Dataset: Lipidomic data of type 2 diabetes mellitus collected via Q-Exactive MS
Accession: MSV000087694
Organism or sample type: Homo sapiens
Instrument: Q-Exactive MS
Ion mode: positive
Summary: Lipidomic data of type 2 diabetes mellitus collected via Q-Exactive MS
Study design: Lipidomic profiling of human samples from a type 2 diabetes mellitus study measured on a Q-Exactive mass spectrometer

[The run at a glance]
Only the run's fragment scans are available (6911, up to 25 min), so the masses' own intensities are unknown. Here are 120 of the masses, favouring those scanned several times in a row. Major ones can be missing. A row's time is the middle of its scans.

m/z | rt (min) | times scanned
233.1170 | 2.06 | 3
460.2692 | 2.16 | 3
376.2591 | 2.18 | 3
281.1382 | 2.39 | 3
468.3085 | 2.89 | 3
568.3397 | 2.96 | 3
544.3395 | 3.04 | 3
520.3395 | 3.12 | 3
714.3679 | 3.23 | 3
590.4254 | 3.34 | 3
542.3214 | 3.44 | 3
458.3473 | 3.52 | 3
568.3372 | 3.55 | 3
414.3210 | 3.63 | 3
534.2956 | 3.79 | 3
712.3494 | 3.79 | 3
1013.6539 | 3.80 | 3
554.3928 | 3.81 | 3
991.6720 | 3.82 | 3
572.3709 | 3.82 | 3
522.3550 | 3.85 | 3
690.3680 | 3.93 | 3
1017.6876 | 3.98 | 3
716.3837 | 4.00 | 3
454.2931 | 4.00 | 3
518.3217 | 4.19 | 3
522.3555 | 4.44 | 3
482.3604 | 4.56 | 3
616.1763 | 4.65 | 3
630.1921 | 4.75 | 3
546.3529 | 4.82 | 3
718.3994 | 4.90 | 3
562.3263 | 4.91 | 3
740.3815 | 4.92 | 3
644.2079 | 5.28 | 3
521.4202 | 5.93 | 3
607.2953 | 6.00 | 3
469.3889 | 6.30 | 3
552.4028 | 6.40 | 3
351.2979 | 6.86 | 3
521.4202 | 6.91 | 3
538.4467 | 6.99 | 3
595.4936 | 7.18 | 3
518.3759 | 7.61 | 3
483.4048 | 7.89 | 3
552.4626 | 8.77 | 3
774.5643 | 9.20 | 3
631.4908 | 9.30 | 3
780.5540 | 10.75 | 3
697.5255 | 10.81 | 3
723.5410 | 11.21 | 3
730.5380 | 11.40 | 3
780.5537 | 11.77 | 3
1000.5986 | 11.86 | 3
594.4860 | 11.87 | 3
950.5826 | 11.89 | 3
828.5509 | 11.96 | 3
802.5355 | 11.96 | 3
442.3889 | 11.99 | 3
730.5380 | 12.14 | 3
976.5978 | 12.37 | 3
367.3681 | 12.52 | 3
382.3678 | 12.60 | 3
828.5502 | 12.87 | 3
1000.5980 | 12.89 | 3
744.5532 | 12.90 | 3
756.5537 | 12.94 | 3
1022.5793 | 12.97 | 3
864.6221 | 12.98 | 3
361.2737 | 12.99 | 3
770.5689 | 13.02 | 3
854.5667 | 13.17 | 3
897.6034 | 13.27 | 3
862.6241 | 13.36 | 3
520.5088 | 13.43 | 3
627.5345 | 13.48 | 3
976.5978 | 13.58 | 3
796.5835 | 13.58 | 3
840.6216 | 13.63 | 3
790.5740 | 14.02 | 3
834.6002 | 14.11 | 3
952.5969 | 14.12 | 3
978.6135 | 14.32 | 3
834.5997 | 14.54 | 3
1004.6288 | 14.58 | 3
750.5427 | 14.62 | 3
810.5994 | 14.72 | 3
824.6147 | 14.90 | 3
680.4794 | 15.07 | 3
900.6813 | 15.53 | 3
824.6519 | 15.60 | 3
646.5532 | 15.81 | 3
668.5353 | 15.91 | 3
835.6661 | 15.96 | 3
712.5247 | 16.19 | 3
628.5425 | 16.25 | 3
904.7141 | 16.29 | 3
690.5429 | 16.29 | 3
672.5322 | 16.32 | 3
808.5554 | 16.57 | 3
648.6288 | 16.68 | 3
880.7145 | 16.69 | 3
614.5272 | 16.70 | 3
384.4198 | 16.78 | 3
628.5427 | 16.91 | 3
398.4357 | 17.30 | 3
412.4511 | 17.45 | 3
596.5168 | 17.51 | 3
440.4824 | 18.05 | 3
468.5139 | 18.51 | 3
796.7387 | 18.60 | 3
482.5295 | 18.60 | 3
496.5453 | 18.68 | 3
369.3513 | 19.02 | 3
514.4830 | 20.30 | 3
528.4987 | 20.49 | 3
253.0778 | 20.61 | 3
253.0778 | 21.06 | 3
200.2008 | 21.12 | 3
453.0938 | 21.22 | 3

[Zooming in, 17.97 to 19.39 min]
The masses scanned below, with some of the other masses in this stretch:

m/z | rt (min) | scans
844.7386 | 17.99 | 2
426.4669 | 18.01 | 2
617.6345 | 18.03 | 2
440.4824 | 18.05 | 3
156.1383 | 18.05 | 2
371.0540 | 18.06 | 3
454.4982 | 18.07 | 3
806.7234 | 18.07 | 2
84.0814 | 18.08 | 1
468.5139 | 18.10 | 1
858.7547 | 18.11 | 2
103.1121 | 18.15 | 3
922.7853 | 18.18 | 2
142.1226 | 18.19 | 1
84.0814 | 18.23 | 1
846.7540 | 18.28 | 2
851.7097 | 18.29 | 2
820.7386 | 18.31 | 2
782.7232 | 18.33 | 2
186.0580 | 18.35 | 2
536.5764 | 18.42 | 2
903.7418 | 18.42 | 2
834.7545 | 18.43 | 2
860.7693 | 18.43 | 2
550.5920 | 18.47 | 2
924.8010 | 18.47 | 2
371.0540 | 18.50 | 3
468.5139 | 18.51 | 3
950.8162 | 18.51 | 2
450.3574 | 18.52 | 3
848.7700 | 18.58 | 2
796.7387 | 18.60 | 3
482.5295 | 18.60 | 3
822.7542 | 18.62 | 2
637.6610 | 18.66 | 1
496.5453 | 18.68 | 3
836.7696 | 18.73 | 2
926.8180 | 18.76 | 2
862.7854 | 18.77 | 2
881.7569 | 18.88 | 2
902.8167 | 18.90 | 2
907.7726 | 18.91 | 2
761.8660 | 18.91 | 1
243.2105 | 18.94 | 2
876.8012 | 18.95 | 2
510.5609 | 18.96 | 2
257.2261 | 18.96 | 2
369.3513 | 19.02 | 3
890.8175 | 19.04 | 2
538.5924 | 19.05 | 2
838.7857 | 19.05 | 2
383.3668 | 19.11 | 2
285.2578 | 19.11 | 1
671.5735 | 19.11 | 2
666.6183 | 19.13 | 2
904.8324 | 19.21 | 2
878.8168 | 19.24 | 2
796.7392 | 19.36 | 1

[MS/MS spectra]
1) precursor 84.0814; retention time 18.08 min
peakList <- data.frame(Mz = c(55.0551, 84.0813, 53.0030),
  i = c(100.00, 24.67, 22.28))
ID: Ion formula probably C5H10N+. Estimated probability 0.85.
Peak assignments: m/z 55.0551 C4H7+ loss of CH3N; m/z 84.0813 precursor

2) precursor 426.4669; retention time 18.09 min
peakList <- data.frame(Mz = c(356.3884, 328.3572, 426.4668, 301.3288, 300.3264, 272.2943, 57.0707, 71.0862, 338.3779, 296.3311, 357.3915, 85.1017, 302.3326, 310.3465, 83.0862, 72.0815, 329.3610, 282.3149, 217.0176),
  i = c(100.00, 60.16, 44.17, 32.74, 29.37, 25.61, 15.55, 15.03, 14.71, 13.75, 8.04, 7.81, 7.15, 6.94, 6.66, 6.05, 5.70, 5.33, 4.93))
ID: Ion C28H60NO+, likely [M+H]+ of C28H59NO; structure open.

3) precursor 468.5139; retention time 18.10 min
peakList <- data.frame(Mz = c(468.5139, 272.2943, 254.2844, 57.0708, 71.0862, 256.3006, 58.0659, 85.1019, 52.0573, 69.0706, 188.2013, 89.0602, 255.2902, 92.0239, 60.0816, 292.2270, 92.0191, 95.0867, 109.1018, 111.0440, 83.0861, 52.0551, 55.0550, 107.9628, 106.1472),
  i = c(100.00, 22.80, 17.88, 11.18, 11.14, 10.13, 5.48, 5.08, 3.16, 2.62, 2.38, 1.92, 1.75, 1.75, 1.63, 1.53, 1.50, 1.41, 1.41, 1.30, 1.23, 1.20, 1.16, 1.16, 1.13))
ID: Composition C31H66NO+; not identified further. Estimated probability 0.99. Likely class: Organonitrogen compounds.
Peak assignments: m/z 55.0550 C4H7+; m/z 57.0708 C4H9+; m/z 58.0659 C3H8N+; m/z 60.0816 C3H10N+; m/z 69.0706 C5H9+; m/z 71.0862 C5H11+; m/z 83.0861 C6H11+; m/z 85.1019 C6H13+; m/z 95.0867 C7H11+; m/z 109.1018 C8H13+; m/z 188.2013 C11H26NO+; m/z 254.2844 C17H36N+; m/z 256.3006 C17H38N+; m/z 468.5139 precursor

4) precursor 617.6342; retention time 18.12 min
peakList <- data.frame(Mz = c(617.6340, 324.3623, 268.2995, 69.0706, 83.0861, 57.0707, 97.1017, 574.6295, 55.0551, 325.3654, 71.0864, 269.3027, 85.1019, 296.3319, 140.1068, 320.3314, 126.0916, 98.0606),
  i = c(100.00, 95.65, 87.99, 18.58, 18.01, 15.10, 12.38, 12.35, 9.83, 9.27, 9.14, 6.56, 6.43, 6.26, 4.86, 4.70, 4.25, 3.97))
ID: Ion formula probably C41H81N2O+.

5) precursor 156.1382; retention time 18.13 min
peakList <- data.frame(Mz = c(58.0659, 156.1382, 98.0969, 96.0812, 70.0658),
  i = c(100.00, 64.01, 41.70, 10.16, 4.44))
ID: Tentatively Triacetonamine, CC1(C)CC(=O)CC(C)(C)N1 (C9H17NO, [M+H]+). Estimated probability 0.66.
Peak assignments: m/z 58.0659 C3H8N+ loss of C6H10O; m/z 70.0658 C4H8N+ loss of C5H10O; m/z 96.0812 C6H10N+ loss of C3H8O; m/z 98.0969 C6H12N+ loss of C3H6O; m/z 156.1382 precursor
Chance of each structure for C9H17NO [M+H]+: Triacetonamine, CC1(C)CC(=O)CC(C)(C)N1: 0.66; something else: 0.34

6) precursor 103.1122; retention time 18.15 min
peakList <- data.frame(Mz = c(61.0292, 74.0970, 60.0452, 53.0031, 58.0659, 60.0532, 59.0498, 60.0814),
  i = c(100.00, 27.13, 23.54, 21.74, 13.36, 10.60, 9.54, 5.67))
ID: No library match. Formula: undetermined. Small ions: 74.0970 C4H12N+, 60.0814 C3H10N+.

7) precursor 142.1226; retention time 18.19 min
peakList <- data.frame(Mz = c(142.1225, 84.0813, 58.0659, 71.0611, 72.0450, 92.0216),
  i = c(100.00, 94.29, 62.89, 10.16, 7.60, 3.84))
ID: Ion C8H16NO+, likely [M+H]+ of C8H15NO; structure open. Estimated probability 0.72.
Peak assignments: m/z 58.0659 C3H8N+ loss of C5H8O; m/z 72.0450 C3H6NO+ loss of C5H10; m/z 84.0813 C5H10N+ loss of C3H6O; m/z 142.1225 precursor

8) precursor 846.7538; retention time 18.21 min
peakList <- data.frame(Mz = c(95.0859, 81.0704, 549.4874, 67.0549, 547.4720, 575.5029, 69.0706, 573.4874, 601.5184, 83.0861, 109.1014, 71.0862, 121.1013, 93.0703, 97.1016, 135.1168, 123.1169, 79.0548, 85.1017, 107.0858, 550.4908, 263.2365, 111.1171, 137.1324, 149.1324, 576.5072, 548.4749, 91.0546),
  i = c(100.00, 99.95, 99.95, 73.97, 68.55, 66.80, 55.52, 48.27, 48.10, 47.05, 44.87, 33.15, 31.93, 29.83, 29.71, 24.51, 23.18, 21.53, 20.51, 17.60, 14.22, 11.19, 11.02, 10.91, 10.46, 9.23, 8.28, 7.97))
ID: Lipid: TG 50:3 (C53H96O6, [M+NH4]+).
Peak assignments: m/z 67.0549 C5H7+; m/z 69.0706 C5H9+; m/z 71.0862 C5H11+; m/z 79.0548 C6H7+; m/z 81.0704 C6H9+; m/z 83.0861 C6H11+; m/z 85.1017 C6H13+; m/z 91.0546 C7H7+; m/z 93.0703 C7H9+; m/z 95.0859 C7H11+; m/z 97.1016 C7H13+; m/z 107.0858 C8H11+; m/z 109.1014 C8H13+; m/z 111.1171 C8H15+; m/z 121.1013 C9H13+; m/z 123.1169 C9H15+; m/z 135.1168 C10H15+; m/z 137.1324 C10H17+; m/z 149.1324 C11H17+

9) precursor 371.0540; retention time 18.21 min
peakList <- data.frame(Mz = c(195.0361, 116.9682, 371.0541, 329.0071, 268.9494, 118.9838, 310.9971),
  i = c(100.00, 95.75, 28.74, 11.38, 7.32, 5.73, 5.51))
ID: Reads as metal adduct ion. Estimated probability 0.78.

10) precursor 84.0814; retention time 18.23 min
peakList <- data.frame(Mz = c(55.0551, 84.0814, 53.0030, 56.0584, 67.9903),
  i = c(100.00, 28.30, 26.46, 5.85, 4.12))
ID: Ion formula probably C5H10N+. Estimated probability 0.85.
Peak assignments: m/z 55.0551 C4H7+ loss of CH3N; m/z 84.0814 precursor

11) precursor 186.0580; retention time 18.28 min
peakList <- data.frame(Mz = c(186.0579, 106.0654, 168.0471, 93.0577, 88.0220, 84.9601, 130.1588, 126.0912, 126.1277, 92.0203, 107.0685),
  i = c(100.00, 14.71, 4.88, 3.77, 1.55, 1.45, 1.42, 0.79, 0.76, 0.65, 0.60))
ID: Ion formula probably C8H12NO2S+. Estimated probability 0.62.
Peak assignments: m/z 88.0220 C3H6NS+ loss of C5H6O2; m/z 93.0577 C6H7N+•; m/z 106.0654 C7H8N+ loss of CH4O2S; m/z 126.0912 C7H12NO+ loss of COS; m/z 186.0579 precursor

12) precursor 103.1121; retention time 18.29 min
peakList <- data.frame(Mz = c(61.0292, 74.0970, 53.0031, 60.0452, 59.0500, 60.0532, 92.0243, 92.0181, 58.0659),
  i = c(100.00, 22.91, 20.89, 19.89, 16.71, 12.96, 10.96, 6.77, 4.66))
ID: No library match. Formula: undetermined. Small ions: 74.0970 C4H12N+.

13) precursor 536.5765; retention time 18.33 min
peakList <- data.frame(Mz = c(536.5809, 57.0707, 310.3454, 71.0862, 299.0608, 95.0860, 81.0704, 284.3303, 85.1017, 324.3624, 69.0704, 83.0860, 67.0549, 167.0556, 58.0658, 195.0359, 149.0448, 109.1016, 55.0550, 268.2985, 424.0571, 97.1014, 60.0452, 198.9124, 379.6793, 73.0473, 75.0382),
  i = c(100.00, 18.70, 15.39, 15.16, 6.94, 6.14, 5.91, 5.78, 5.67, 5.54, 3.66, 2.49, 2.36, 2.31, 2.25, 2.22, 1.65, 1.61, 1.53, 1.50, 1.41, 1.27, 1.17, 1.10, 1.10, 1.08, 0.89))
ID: Ion formula probably C36H74NO+. A better scan would help confirm this. Estimated probability 0.90.
Peak assignments: m/z 55.0550 C4H7+; m/z 57.0707 C4H9+; m/z 58.0658 C3H8N+; m/z 60.0452 C2H6NO+; m/z 67.0549 C5H7+; m/z 69.0704 C5H9+; m/z 71.0862 C5H11+; m/z 81.0704 C6H9+; m/z 83.0860 C6H11+; m/z 85.1017 C6H13+; m/z 95.0860 C7H11+; m/z 97.1014 C7H13+; m/z 109.1016 C8H13+; m/z 536.5809 precursor

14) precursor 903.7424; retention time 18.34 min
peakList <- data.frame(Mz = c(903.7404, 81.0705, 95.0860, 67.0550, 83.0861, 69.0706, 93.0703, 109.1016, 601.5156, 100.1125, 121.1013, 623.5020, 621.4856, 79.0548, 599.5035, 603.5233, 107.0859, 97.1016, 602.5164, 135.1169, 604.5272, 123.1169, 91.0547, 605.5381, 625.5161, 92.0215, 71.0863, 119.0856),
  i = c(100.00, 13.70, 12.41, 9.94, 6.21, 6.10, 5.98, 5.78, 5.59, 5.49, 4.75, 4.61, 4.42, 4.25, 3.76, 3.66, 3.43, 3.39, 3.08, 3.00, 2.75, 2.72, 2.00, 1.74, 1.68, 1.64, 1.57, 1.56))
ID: Ion C57H100NaO6+, likely [M+Na]+ of C57H100O6; structure open. Estimated probability 0.89. Likely class: Glycerolipids.
Peak assignments: m/z 67.0550 C5H7+; m/z 69.0706 C5H9+; m/z 71.0863 C5H11+; m/z 79.0548 C6H7+; m/z 81.0705 C6H9+; m/z 83.0861 C6H11+; m/z 91.0547 C7H7+; m/z 93.0703 C7H9+; m/z 95.0860 C7H11+; m/z 97.1016 C7H13+; m/z 107.0859 C8H11+; m/z 109.1016 C8H13+; m/z 119.0856 C9H11+; m/z 121.1013 C9H13+; m/z 123.1169 C9H15+; m/z 135.1169 C10H15+; m/z 621.4856 C39H66NaO4+; m/z 623.5020 C39H68NaO4+; m/z 903.7404 precursor

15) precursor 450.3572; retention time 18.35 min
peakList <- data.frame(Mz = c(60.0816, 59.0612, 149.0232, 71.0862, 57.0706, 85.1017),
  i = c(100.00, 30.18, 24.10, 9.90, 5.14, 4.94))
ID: Ion formula probably C27H48NO4+. Another ion of the same compound would help confirm this. Estimated probability 0.57.
Peak assignments: m/z 57.0706 C4H9+; m/z 71.0862 C5H11+; m/z 85.1017 C6H13+; m/z 149.0232 C8H5O3+

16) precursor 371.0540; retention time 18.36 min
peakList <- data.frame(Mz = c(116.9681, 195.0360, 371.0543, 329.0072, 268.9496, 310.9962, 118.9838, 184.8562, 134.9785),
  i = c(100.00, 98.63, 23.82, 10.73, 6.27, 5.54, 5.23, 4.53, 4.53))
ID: Reads as metal adduct ion. Estimated probability 0.78.

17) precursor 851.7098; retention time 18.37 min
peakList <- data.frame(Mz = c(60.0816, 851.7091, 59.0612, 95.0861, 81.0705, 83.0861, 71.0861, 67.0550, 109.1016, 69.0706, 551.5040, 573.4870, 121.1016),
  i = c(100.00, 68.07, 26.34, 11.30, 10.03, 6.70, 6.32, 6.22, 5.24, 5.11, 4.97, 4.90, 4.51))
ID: Appears at about the same time as scan 8, and the two masses fit one molecule, C53H96O6, as [M+NH4]+ there and [M+Na]+ here. That would make the ion C53H96NaO6+.

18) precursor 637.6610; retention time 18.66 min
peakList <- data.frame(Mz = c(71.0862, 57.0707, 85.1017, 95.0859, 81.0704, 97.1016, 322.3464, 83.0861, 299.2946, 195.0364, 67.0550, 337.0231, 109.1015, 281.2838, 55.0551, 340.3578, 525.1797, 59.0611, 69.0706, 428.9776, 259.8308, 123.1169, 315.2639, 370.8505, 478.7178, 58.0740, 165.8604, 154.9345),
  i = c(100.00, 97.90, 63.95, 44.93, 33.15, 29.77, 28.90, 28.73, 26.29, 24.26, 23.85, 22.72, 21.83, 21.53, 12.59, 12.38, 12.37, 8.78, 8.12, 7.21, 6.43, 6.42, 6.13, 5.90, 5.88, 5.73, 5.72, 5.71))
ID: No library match. Formula: undetermined. Small ions: 123.1169 C9H15+, 109.1015 C8H13+, 97.1016 C7H13+, 95.0859 C7H11+, 85.1017 C6H13+, 83.0861 C6H11+, 81.0704 C6H9+, 71.0862 C5H11+, 69.0706 C5H9+.

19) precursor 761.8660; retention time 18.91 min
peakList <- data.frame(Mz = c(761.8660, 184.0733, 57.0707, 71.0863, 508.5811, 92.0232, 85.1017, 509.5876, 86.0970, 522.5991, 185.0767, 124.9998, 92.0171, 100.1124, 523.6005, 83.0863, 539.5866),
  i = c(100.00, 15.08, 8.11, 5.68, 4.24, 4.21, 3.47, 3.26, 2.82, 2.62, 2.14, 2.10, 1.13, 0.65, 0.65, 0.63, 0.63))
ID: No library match. Formula: undetermined. Small ions: 86.0970 C5H12N+, 85.1017 C6H13+.

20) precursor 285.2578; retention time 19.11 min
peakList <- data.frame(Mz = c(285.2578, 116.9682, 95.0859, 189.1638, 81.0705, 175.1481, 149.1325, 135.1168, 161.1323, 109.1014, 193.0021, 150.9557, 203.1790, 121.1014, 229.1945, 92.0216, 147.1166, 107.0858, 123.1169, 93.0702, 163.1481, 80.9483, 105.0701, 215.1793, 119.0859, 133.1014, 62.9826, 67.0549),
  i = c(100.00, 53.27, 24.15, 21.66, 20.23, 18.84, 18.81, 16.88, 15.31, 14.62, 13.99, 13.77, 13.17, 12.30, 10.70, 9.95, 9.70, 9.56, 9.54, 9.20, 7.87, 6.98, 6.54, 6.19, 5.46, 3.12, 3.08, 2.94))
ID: Composition C21H33+; not identified further. A better scan would help confirm this. Estimated probability 0.93.
Peak assignments: m/z 67.0549 C5H7+; m/z 81.0705 C6H9+; m/z 93.0702 C7H9+; m/z 95.0859 C7H11+; m/z 105.0701 C8H9+; m/z 107.0858 C8H11+; m/z 109.1014 C8H13+; m/z 119.0859 C9H11+; m/z 121.1014 C9H13+; m/z 123.1169 C9H15+; m/z 133.1014 C10H13+; m/z 135.1168 C10H15+; m/z 147.1166 C11H15+; m/z 149.1325 C11H17+; m/z 161.1323 C12H17+; m/z 163.1481 C12H19+; m/z 175.1481 C13H19+; m/z 189.1638 C14H21+ loss of C7H12; m/z 215.1793 C16H23+ loss of C5H10; m/z 285.2578 precursor
Chance of each structure: pregnanediol, CC(O)C1CCC2C3CCC4CC(O)CCC4(C)C3CCC12C as [M+H-2H2O]+: 0.38; 5alpha-pregnene-3beta-ol, C=CC1CCC2C3CCC4CC(O)CCC4(C)C3CCC12C as [M+H-H2O]+: 0.03; something else: 0.59

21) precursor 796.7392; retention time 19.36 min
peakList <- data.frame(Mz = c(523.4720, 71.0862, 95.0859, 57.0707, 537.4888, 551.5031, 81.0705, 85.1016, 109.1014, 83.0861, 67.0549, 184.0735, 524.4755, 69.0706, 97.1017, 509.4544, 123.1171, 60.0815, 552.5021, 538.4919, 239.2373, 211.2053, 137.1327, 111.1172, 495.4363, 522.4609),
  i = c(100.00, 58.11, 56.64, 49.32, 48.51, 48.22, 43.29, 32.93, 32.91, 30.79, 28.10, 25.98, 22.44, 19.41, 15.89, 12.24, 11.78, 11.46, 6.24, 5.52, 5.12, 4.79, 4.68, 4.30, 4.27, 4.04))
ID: Composition C49H98NO6+; not identified further. Estimated probability 0.99. Likely class: Glycerolipids.
Peak assignments: m/z 57.0707 C4H9+; m/z 67.0549 C5H7+; m/z 69.0706 C5H9+; m/z 71.0862 C5H11+; m/z 81.0705 C6H9+; m/z 83.0861 C6H11+; m/z 85.1016 C6H13+; m/z 95.0859 C7H11+; m/z 97.1017 C7H13+; m/z 109.1014 C8H13+; m/z 111.1172 C8H15+; m/z 123.1171 C9H15+; m/z 137.1327 C10H17+; m/z 239.2373 C16H31O+; m/z 537.4888 C34H65O4+

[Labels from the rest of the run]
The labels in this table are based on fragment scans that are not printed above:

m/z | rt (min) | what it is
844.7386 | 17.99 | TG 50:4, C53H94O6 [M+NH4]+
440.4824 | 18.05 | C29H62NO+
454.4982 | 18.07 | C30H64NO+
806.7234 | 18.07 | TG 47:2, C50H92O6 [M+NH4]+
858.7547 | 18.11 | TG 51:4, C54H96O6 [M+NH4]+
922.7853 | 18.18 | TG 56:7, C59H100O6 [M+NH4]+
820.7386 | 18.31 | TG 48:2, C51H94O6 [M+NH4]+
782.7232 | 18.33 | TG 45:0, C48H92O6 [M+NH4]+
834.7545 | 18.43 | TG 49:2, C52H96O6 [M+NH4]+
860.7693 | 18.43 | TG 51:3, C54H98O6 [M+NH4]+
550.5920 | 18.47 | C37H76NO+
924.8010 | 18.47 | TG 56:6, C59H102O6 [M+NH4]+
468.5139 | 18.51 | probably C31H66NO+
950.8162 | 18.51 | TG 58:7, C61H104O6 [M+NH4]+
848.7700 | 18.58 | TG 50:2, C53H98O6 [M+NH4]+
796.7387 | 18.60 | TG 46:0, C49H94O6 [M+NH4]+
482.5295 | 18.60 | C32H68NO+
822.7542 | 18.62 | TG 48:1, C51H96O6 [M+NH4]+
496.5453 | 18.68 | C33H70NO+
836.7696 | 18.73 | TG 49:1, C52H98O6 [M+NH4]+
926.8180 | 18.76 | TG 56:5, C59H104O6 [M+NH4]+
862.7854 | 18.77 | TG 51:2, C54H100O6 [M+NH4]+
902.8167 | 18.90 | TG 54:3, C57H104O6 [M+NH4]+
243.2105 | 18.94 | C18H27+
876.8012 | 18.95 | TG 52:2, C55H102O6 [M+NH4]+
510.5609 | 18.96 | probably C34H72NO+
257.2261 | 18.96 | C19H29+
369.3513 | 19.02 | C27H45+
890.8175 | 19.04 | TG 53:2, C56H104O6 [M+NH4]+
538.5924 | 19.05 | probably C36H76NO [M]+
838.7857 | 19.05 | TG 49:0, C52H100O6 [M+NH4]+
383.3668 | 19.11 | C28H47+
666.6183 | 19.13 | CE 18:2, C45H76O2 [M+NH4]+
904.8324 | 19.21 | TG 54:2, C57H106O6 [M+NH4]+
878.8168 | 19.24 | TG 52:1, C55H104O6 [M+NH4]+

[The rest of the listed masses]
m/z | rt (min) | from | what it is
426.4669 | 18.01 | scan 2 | probably C28H59NO [M+H]+
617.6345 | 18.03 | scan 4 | tentatively C41H81N2O+
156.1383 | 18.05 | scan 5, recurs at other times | tentatively Triacetonamine, C9H17NO [M+H]+, usually a lab contaminant (perhaps background, or a peak's tail)
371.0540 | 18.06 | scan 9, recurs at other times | probably a metal adduct ion (perhaps background, or a peak's tail)
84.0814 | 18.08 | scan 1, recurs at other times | tentatively C5H10N+ (perhaps background, or a peak's tail)
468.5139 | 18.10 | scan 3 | C31H66NO+
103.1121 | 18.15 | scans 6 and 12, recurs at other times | not assigned (perhaps background, or a peak's tail)
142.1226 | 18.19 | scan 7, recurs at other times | probably C8H15NO [M+H]+ (perhaps background, or a peak's tail)
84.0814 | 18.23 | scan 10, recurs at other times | tentatively C5H10N+ (perhaps background, or a peak's tail)
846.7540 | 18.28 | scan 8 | TG 50:3, C53H96O6 [M+NH4]+
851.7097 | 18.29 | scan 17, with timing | probably [M+Na]+ of the molecule that gives 846.7540 (TG 50:3)
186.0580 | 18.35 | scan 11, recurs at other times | tentatively C8H12NO2S+ (perhaps background, or a peak's tail)
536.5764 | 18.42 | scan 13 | tentatively C36H74NO+
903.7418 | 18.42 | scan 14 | probably C57H100O6 [M+Na]+
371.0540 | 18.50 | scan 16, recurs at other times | probably a metal adduct ion (perhaps background, or a peak's tail)
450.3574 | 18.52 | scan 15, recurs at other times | tentatively C27H48NO4+ (perhaps background, or a peak's tail)
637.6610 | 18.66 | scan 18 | not assigned
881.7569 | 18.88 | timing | probably [M+Na]+ of the molecule that gives 876.8012 (TG 52:2)
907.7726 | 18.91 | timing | probably [M+Na]+ of the molecule that gives 902.8167 (TG 54:3)
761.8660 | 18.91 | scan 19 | not assigned
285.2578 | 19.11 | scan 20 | probably C21H33+
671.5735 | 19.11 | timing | probably [M+Na]+ of the molecule that gives 666.6183 (CE 18:2)
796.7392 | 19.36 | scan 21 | C49H98NO6+

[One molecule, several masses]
- At 18.28 min, 2 masses probably come from one molecule, TG 50:3 (C53H96O6): 846.7540 [M+NH4]+ and 851.7097 [M+Na]+.
- At 18.90 min, 2 masses probably come from one molecule, TG 54:3 (C57H104O6): 902.8167 [M+NH4]+ and 907.7726 [M+Na]+.
- At 18.95 min, 2 masses probably come from one molecule, TG 52:2 (C55H102O6): 876.8012 [M+NH4]+ and 881.7569 [M+Na]+.
- At 19.13 min, 2 masses probably come from one molecule, CE 18:2 (C45H76O2): 666.6183 [M+NH4]+ and 671.5735 [M+Na]+.